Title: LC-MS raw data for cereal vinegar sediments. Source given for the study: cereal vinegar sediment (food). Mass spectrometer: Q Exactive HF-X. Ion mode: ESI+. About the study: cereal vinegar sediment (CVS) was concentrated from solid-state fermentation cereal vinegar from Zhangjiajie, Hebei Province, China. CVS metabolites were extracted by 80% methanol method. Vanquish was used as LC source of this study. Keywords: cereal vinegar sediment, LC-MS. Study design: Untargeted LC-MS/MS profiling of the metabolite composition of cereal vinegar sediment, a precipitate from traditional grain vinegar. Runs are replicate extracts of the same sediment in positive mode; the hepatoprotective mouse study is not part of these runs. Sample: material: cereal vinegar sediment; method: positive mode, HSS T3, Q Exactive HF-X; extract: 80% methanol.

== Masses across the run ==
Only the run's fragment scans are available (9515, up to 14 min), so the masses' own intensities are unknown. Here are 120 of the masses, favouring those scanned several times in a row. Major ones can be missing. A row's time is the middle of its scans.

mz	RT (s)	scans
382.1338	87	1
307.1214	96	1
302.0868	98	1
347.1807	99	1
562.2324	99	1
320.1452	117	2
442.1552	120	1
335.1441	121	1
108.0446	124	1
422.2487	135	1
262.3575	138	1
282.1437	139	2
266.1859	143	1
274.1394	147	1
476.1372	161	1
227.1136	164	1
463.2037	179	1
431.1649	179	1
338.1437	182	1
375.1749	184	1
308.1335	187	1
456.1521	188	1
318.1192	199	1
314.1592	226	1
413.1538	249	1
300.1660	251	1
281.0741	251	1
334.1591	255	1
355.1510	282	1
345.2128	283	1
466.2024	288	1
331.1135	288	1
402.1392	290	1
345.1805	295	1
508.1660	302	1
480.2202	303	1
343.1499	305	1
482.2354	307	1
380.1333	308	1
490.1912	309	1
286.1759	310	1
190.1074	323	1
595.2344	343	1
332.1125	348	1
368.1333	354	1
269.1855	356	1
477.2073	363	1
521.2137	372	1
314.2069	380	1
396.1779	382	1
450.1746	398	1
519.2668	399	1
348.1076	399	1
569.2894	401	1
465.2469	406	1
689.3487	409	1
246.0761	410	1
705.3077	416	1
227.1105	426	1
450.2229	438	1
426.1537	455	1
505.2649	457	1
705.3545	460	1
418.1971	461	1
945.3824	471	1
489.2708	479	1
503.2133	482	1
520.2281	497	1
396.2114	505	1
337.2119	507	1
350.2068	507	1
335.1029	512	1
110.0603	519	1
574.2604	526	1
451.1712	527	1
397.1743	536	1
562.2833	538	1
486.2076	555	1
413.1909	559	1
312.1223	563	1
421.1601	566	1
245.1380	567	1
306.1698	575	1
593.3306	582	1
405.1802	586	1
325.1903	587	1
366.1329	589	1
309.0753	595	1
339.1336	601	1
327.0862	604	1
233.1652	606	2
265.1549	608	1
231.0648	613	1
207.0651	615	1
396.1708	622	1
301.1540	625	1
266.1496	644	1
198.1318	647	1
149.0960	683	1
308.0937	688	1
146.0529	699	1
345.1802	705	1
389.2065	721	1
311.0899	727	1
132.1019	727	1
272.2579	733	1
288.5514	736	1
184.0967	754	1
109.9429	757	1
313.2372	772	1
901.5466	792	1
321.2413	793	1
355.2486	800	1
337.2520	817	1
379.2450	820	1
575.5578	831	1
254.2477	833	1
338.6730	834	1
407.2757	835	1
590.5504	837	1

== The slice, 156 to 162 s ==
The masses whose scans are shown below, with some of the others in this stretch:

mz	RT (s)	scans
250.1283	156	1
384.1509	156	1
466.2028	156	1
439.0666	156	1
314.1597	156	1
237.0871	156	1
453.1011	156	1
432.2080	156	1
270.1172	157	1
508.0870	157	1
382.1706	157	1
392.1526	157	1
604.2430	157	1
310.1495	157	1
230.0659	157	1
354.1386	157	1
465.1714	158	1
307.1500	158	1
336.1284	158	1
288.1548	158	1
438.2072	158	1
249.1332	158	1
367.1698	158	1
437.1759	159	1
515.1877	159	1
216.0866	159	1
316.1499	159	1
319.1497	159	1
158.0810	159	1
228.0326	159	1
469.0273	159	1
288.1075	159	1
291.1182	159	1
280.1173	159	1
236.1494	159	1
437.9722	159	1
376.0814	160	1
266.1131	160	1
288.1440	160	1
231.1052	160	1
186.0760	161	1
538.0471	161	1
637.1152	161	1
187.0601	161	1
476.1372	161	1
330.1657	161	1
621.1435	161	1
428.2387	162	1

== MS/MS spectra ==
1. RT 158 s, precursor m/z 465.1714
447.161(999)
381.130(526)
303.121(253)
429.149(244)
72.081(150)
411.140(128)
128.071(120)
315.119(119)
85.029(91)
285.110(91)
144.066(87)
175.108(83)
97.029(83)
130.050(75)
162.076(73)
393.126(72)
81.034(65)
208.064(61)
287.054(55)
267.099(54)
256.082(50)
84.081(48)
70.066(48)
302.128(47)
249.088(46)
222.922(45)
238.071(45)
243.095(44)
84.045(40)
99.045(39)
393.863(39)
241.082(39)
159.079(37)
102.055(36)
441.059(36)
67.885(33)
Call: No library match. Formula: undetermined. Neutral losses: C6H10O5 to 303.121. Low-mass fragments fit 144.066 C6H10NO3+, 130.050 C5H8NO3+, 128.071 C6H10NO2+, 97.029 C5H5O2+, 85.029 C4H5O2+, 81.034 C5H5O+, 72.081 C4H10N+.

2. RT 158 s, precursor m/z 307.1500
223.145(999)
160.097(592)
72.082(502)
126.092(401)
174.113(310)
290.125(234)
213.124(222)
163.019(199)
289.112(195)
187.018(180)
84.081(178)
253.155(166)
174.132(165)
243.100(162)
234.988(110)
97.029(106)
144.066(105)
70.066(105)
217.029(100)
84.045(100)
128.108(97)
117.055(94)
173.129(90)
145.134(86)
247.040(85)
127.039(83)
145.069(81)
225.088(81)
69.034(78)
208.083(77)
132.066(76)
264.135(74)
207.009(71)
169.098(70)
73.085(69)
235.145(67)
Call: Ion formula probably C12H23N2O7+.
Peak assignments: 290.125: C12H20NO7+ (NH3 lost); 225.088: C10H13N2O4+; 213.124: C10H17N2O3+ (C2H6O4 lost); 208.083: C7H14NO6+ (C5H9NO lost); 174.113: C8H16NO3+; 173.129: C8H17N2O2+; 169.098: C8H13N2O2+; 160.097: C7H14NO3+; 145.134: C7H17N2O+; 144.066: C6H10NO3+; 132.066: C5H10NO3+; 128.108: C7H14NO+; 127.039: C6H7O3+; 126.092: C7H12NO+; 117.055: C5H9O3+; 97.029: C5H5O2+; 84.081: C5H10N+; 84.045: C4H6NO+; 72.082: C4H10N+; 70.066: C4H8N+; 69.034: C4H5O+

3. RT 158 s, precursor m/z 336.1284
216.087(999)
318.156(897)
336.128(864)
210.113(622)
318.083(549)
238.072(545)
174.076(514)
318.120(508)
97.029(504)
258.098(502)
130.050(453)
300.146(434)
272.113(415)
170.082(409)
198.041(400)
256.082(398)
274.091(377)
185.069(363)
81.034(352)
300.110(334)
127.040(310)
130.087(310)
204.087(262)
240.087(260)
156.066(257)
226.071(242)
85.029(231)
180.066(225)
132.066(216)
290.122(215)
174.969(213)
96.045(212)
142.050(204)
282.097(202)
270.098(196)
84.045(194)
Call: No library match. Formula: undetermined. Neutral losses: H2O to 318.120, 2 H2O to 300.110, CH2O2 + H2O to 272.113, C6H10O5 to 174.076. Low-mass fragments fit 170.082 C8H12NO3+, 156.066 C7H10NO3+, 142.050 C6H8NO3+, 132.066 C5H10NO3+, 130.087 C6H12NO2+, 130.050 C5H8NO3+, 127.040 C6H7O3+, 97.029 C5H5O2+, 96.045 C5H6NO+, 85.029 C4H5O2+, 84.045 C4H6NO+, 81.034 C5H5O+.

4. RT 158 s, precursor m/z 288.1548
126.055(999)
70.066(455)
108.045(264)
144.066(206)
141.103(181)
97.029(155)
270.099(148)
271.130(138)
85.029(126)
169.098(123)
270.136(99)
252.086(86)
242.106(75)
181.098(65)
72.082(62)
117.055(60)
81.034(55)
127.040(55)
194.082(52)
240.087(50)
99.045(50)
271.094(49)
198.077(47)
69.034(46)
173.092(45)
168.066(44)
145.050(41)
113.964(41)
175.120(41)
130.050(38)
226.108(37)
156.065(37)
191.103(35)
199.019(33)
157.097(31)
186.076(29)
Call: Ion C12H22N3O5+, likely [M+H]+ of C12H21N3O5; structure open.
Peak assignments: 271.130: C12H19N2O5+ (NH3 lost); 198.077: C9H12NO4+ (C3H10N2O lost); 194.082: C10H12NO3+; 181.098: C9H13N2O2+; 173.092: C7H13N2O3+; 169.098: C8H13N2O2+; 168.066: C8H10NO3+; 145.050: C6H9O4+; 144.066: C6H10NO3+; 141.103: C7H13N2O+; 127.040: C6H7O3+; 126.055: C6H8NO2+; 117.055: C5H9O3+; 108.045: C6H6NO+; 99.045: C5H7O2+; 97.029: C5H5O2+; 85.029: C4H5O2+; 81.034: C5H5O+; 72.082: C4H10N+; 70.066: C4H8N+; 69.034: C4H5O+

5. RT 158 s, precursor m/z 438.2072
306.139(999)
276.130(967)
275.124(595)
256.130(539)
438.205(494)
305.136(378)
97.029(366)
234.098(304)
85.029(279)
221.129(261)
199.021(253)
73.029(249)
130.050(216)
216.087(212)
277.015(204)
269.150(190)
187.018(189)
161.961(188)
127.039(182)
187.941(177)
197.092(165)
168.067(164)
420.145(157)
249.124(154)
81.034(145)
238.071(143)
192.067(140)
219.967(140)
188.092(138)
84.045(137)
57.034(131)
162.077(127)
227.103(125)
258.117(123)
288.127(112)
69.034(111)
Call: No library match. Formula: undetermined. Low-mass fragments fit 168.067 C8H10NO3+, 130.050 C5H8NO3+, 127.039 C6H7O3+, 97.029 C5H5O2+, 85.029 C4H5O2+, 84.045 C4H6NO+, 81.034 C5H5O+, 73.029 C3H5O2+, 69.034 C4H5O+, 57.034 C3H5O+.

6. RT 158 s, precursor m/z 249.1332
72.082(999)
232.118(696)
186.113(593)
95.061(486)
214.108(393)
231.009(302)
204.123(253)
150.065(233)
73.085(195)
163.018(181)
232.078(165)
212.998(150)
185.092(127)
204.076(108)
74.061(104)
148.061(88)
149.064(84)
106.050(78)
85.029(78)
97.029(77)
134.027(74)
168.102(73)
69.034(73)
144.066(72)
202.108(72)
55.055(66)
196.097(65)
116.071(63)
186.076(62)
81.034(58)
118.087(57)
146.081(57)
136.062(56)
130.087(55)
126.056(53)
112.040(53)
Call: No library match. Formula: undetermined. Neutral losses: C2H7N to 204.076. Low-mass fragments fit 130.087 C6H12NO2+, 126.056 C6H8NO2+, 118.087 C5H12NO2+, 116.071 C5H10NO2+, 112.040 C5H6NO2+, 95.061 C5H7N2+, 85.029 C4H5O2+, 81.034 C5H5O+, 74.061 C3H8NO+, 72.082 C4H10N+, 69.034 C4H5O+, 55.055 C4H7+.

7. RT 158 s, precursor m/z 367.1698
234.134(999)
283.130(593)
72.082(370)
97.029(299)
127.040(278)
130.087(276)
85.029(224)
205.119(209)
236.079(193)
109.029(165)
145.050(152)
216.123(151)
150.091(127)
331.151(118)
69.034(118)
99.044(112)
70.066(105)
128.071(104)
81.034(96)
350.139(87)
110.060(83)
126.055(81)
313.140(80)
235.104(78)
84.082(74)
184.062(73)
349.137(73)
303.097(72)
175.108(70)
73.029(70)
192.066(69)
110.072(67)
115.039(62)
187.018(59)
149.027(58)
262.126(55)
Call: Ion formula probably C14H27N2O9+. This scan alone may not settle the call.
Peak assignments: 331.151: C14H23N2O7+ (2 H2O lost); 313.140: C14H21N2O6+ (3 H2O lost); 283.130: C13H19N2O5+; 234.134: C10H20NO5+; 216.123: C10H18NO4+; 205.119: C8H17N2O4+; 192.066: C10H10NO3+; 184.062: C8H10NO4+; 175.108: C7H15N2O3+; 150.091: C9H12NO+; 145.050: C6H9O4+; 130.087: C6H12NO2+; 128.071: C6H10NO2+; 127.040: C6H7O3+; 126.055: C6H8NO2+; 115.039: C5H7O3+; 110.060: C6H8NO+; 109.029: C6H5O2+; 99.044: C5H7O2+; 97.029: C5H5O2+; 85.029: C4H5O2+; 84.082: C5H10N+; 81.034: C5H5O+; 73.029: C3H5O2+; 72.082: C4H10N+; 70.066: C4H8N+; 69.034: C4H5O+

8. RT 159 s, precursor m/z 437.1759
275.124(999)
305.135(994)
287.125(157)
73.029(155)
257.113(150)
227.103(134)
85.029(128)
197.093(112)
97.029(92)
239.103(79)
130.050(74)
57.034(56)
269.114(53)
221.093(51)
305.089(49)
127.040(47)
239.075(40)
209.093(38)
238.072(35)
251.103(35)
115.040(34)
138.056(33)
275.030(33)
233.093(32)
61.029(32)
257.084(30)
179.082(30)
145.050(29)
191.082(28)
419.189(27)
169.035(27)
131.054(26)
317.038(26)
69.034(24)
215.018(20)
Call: Ion C17H29N2O11+, likely [M+H]+ of C17H28N2O11; structure open.
Peak assignments: 305.135: C12H21N2O7+; 305.089: C12H17O9+; 287.125: C12H19N2O6+; 275.124: C11H19N2O6+; 269.114: C12H17N2O5+; 239.103: C11H15N2O4+; 227.103: C10H15N2O4+; 221.093: C11H13N2O3+; 197.093: C9H13N2O3+; 130.050: C5H8NO3+; 127.040: C6H7O3+; 97.029: C5H5O2+; 85.029: C4H5O2+; 73.029: C3H5O2+; 57.034: C3H5O+

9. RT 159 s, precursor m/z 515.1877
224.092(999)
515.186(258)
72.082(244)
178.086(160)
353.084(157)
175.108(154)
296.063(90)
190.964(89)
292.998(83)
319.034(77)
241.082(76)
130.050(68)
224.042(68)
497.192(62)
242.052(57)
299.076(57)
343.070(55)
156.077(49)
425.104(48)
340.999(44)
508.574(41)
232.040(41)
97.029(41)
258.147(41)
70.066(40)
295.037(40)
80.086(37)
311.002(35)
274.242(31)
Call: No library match. Formula: undetermined. Low-mass fragments fit 130.050 C5H8NO3+, 72.082 C4H10N+.

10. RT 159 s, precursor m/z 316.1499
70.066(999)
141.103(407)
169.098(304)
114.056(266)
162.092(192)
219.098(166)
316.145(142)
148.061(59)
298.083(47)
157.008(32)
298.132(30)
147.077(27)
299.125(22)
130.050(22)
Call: [M+H]+ of C13H21N3O6; a weak lead is Pro-Ala-Glu, CC(NC(=O)C1CCCN1)C(=O)NC(CCC(=O)O)C(=O)O or something close to it.
Peak assignments: 219.098: C8H15N2O5+ (C5H7NO lost); 169.098: C8H13N2O2+; 162.092: C10H12NO+; 148.061: C5H10NO4+; 141.103: C7H13N2O+; 114.056: C5H8NO2+; 70.066: C4H8N+
Chance of each structure for C13H21N3O6 [M+H]+: Pro-Ala-Glu, CC(NC(=O)C1CCCN1)C(=O)NC(CCC(=O)O)C(=O)O, p=0.16; none of these, p=0.84

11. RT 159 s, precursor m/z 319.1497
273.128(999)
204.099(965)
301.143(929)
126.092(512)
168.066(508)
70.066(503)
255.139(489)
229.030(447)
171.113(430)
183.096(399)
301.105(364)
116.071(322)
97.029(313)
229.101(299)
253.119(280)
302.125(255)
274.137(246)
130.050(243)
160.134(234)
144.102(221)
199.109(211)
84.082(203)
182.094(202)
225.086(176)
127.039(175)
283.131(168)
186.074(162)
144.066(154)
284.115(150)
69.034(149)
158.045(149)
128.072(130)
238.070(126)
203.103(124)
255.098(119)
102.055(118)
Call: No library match. Formula: undetermined. Neutral losses: NH3 to 302.125, H2O + NH3 to 284.115, 2 H2O to 283.131, C8H13NO5 to 116.071. Low-mass fragments fit 171.113 C8H15N2O2+, 168.066 C8H10NO3+, 160.134 C8H18NO2+, 144.102 C7H14NO2+, 144.066 C6H10NO3+, 130.050 C5H8NO3+, 128.072 C6H10NO2+, 127.039 C6H7O3+, 126.092 C7H12NO+, 116.071 C5H10NO2+, 102.055 C4H8NO2+, 97.029 C5H5O2+, 84.082 C5H10N+, 70.066 C4H8N+, 69.034 C4H5O+.

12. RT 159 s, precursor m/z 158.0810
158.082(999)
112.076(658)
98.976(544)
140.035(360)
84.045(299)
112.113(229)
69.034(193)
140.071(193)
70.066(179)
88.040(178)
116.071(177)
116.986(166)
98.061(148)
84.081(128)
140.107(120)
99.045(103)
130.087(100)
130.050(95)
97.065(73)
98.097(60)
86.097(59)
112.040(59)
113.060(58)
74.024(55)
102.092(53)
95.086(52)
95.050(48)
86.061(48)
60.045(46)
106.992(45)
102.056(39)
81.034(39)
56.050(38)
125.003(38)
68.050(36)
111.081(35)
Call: Ion formula C7H12NO3+; adduct and structure open.
Peak assignments: 158.082: precursor; 140.071: C7H10NO2+ (H2O lost); 130.087: C6H12NO2+ (CO lost); 130.050: C5H8NO3+ (C2H4 lost); 116.071: C5H10NO2+ (C2H2O lost); 113.060: C6H9O2+ (CH3NO lost); 112.076: C6H10NO+ (CH2O2 lost); 112.040: C5H6NO2+ (C2H6O lost); 102.092: C5H12NO+ (C2O2 lost); 102.056: C4H8NO2+ (C3H4O lost); 99.045: C5H7O2+ (C2H5NO lost); 98.061: C5H8NO+ (C2H4O2 lost); 97.065: C6H9O+ (CH3NO2 lost); 95.050: C6H7O+ (CH5NO2 lost); 88.040: C3H6NO2+ (C4H6O lost); 86.097: C5H12N+ (C2O3 lost); 86.061: C4H8NO+ (C3H4O2 lost); 84.081: C5H10N+ (C2H2O3 lost); 84.045: C4H6NO+ (C3H6O2 lost); 81.034: C5H5O+ (C2H7NO2 lost); 74.024: C2H4NO2+ (C5H8O lost); 70.066: C4H8N+ (C3H4O3 lost); 69.034: C4H5O+ (C3H7NO2 lost); 68.050: C4H6N+ (C3H6O3 lost); 60.045: C2H6NO+ (C5H6O2 lost); 56.050: C3H6N+
Chance of each structure for C7H11NO3 [M+H]+: Paramethadione, CCC1(C)OC(=O)N(C)C1=O, p=0.06; N-acetylproline, CC(=O)N1CCCC1C(=O)O, p=0.04; none of these, p=0.90

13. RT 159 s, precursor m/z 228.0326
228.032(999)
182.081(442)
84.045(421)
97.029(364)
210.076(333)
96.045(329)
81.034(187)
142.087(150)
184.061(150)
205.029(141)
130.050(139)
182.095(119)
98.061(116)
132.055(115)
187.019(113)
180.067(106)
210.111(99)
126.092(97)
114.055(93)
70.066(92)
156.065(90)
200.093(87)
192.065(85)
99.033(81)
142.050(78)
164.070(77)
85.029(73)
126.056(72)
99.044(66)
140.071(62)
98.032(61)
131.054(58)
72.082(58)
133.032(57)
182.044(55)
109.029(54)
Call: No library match. Formula: undetermined. Low-mass fragments fit 142.050 C6H8NO3+, 140.071 C7H10NO2+, 130.050 C5H8NO3+, 126.056 C6H8NO2+, 114.055 C5H8NO2+, 109.029 C6H5O2+, 99.044 C5H7O2+, 98.061 C5H8NO+, 97.029 C5H5O2+, 96.045 C5H6NO+, 85.029 C4H5O2+, 84.045 C4H6NO+, 81.034 C5H5O+, 70.066 C4H8N+.

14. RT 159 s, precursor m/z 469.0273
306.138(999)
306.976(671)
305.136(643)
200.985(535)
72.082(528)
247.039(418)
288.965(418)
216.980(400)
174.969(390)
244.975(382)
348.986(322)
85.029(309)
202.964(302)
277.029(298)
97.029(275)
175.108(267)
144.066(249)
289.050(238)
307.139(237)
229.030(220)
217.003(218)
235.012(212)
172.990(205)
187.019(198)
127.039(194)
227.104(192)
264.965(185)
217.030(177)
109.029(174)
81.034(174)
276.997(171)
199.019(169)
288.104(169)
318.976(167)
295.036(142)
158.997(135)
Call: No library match. Formula: undetermined. Neutral losses: C6H10O5 to 306.976, C6H12O6 to 288.965. Low-mass fragments fit 144.066 C6H10NO3+, 127.039 C6H7O3+, 109.029 C6H5O2+, 97.029 C5H5O2+, 85.029 C4H5O2+, 81.034 C5H5O+, 72.082 C4H10N+.

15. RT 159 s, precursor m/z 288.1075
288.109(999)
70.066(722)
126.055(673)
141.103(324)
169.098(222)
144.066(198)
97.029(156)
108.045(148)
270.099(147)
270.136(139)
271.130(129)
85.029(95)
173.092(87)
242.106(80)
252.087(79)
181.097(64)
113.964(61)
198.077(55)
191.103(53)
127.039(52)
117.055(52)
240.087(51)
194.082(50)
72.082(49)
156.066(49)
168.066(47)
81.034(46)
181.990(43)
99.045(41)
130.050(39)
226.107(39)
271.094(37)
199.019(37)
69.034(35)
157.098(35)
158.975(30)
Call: Ion C12H18NO7+, likely [M+H]+ of C12H17NO7; structure open. This scan alone may not settle the call.
Peak assignments: 288.109: precursor; 270.099: C12H16NO6+ (H2O lost); 240.087: C11H14NO5+ (CH4O2 lost); 198.077: C9H12NO4+ (C3H6O3 lost); 194.082: C10H12NO3+ (C2H6O4 lost); 168.066: C8H10NO3+; 156.066: C7H10NO3+; 144.066: C6H10NO3+; 130.050: C5H8NO3+; 127.039: C6H7O3+; 126.055: C6H8NO2+; 117.055: C5H9O3+; 108.045: C6H6NO+; 99.045: C5H7O2+; 97.029: C5H5O2+; 85.029: C4H5O2+; 81.034: C5H5O+; 72.082: C4H10N+; 70.066: C4H8N+; 69.034: C4H5O+

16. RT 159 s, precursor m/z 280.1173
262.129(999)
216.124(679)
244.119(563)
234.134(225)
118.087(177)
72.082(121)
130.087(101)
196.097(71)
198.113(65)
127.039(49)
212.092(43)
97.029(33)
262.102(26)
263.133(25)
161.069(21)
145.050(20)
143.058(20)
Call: Ion formula probably C14H18NO5+. Another ion of the same compound would help confirm this.

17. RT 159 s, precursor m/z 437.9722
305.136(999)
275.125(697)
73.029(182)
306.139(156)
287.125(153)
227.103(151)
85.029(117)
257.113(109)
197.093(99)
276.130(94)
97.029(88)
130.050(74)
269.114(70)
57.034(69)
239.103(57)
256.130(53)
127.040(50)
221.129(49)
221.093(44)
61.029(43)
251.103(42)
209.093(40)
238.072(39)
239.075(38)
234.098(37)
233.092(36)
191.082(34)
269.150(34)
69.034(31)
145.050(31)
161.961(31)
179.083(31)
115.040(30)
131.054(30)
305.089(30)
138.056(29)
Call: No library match. Formula: undetermined. Low-mass fragments fit 130.050 C5H8NO3+, 97.029 C5H5O2+, 85.029 C4H5O2+, 73.029 C3H5O2+, 57.034 C3H5O+.

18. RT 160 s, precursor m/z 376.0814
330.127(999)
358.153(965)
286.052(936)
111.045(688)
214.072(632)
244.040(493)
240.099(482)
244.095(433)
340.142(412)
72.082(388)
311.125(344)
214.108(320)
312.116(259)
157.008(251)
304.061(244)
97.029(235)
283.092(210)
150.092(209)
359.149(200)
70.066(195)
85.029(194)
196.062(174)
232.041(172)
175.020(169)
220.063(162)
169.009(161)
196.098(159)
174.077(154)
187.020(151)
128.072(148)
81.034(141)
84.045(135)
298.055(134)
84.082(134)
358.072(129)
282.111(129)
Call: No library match. Formula: undetermined. Neutral losses: H2O to 358.072, C5H8O4 to 244.040. Low-mass fragments fit 150.092 C9H12NO+, 128.072 C6H10NO2+, 111.045 C6H7O2+, 97.029 C5H5O2+, 85.029 C4H5O2+, 84.082 C5H10N+, 84.045 C4H6NO+, 81.034 C5H5O+, 72.082 C4H10N+, 70.066 C4H8N+.

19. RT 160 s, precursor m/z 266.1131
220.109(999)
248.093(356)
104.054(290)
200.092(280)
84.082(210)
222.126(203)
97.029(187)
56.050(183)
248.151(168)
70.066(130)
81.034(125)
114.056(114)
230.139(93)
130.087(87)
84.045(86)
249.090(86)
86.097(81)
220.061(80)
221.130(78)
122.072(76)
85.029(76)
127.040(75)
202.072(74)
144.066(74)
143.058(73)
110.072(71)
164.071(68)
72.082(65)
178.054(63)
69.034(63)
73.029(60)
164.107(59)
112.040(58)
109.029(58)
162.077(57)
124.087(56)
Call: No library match. Formula: undetermined. Neutral losses: CH2O2 to 220.109. Low-mass fragments fit 162.077 C6H12NO4+, 144.066 C6H10NO3+, 130.087 C6H12NO2+, 127.040 C6H7O3+, 124.087 C6H10N3+, 122.072 C6H8N3+, 114.056 C5H8NO2+, 112.040 C5H6NO2+, 110.072 C5H8N3+, 109.029 C6H5O2+, 97.029 C5H5O2+, 86.097 C5H12N+, 85.029 C4H5O2+, 84.082 C5H10N+, 84.045 C4H6NO+, 81.034 C5H5O+, 72.082 C4H10N+, 70.066 C4H8N+, 69.034 C4H5O+, 56.050 C3H6N+.

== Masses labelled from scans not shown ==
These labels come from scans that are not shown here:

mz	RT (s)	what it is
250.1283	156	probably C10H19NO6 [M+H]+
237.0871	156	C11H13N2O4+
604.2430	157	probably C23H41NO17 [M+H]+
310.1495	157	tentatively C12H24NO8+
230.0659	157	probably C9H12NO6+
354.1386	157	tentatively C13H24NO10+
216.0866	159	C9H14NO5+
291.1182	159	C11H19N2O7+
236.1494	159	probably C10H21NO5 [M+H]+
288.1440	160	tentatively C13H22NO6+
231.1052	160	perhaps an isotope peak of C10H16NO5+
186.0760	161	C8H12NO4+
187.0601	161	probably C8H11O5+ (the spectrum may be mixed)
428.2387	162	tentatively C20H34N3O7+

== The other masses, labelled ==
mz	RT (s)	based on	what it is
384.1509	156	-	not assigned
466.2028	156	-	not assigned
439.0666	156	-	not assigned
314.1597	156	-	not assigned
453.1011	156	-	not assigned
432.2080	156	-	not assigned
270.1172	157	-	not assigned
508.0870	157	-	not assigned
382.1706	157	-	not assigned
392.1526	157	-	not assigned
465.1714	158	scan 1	not assigned
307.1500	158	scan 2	tentatively C12H23N2O7+
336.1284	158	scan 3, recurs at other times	not assigned (perhaps background, or a peak's tail)
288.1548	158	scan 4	probably C12H21N3O5 [M+H]+
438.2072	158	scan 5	not assigned
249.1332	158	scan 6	not assigned
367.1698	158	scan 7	tentatively C14H27N2O9+
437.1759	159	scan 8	probably C17H28N2O11 [M+H]+
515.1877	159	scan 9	not assigned
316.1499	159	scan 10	tentatively Pro-Ala-Glu or an isomer, C13H21N3O6 [M+H]+
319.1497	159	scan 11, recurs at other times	not assigned (perhaps background, or a peak's tail)
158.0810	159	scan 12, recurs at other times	C7H12NO3+ (perhaps background, or a peak's tail)
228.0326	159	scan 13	not assigned
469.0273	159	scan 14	not assigned
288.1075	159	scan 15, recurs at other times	probably C12H17NO7 [M+H]+ (perhaps background, or a peak's tail)
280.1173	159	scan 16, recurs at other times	tentatively C14H18NO5+ (perhaps background, or a peak's tail)
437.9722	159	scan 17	not assigned
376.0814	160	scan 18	not assigned
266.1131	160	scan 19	not assigned
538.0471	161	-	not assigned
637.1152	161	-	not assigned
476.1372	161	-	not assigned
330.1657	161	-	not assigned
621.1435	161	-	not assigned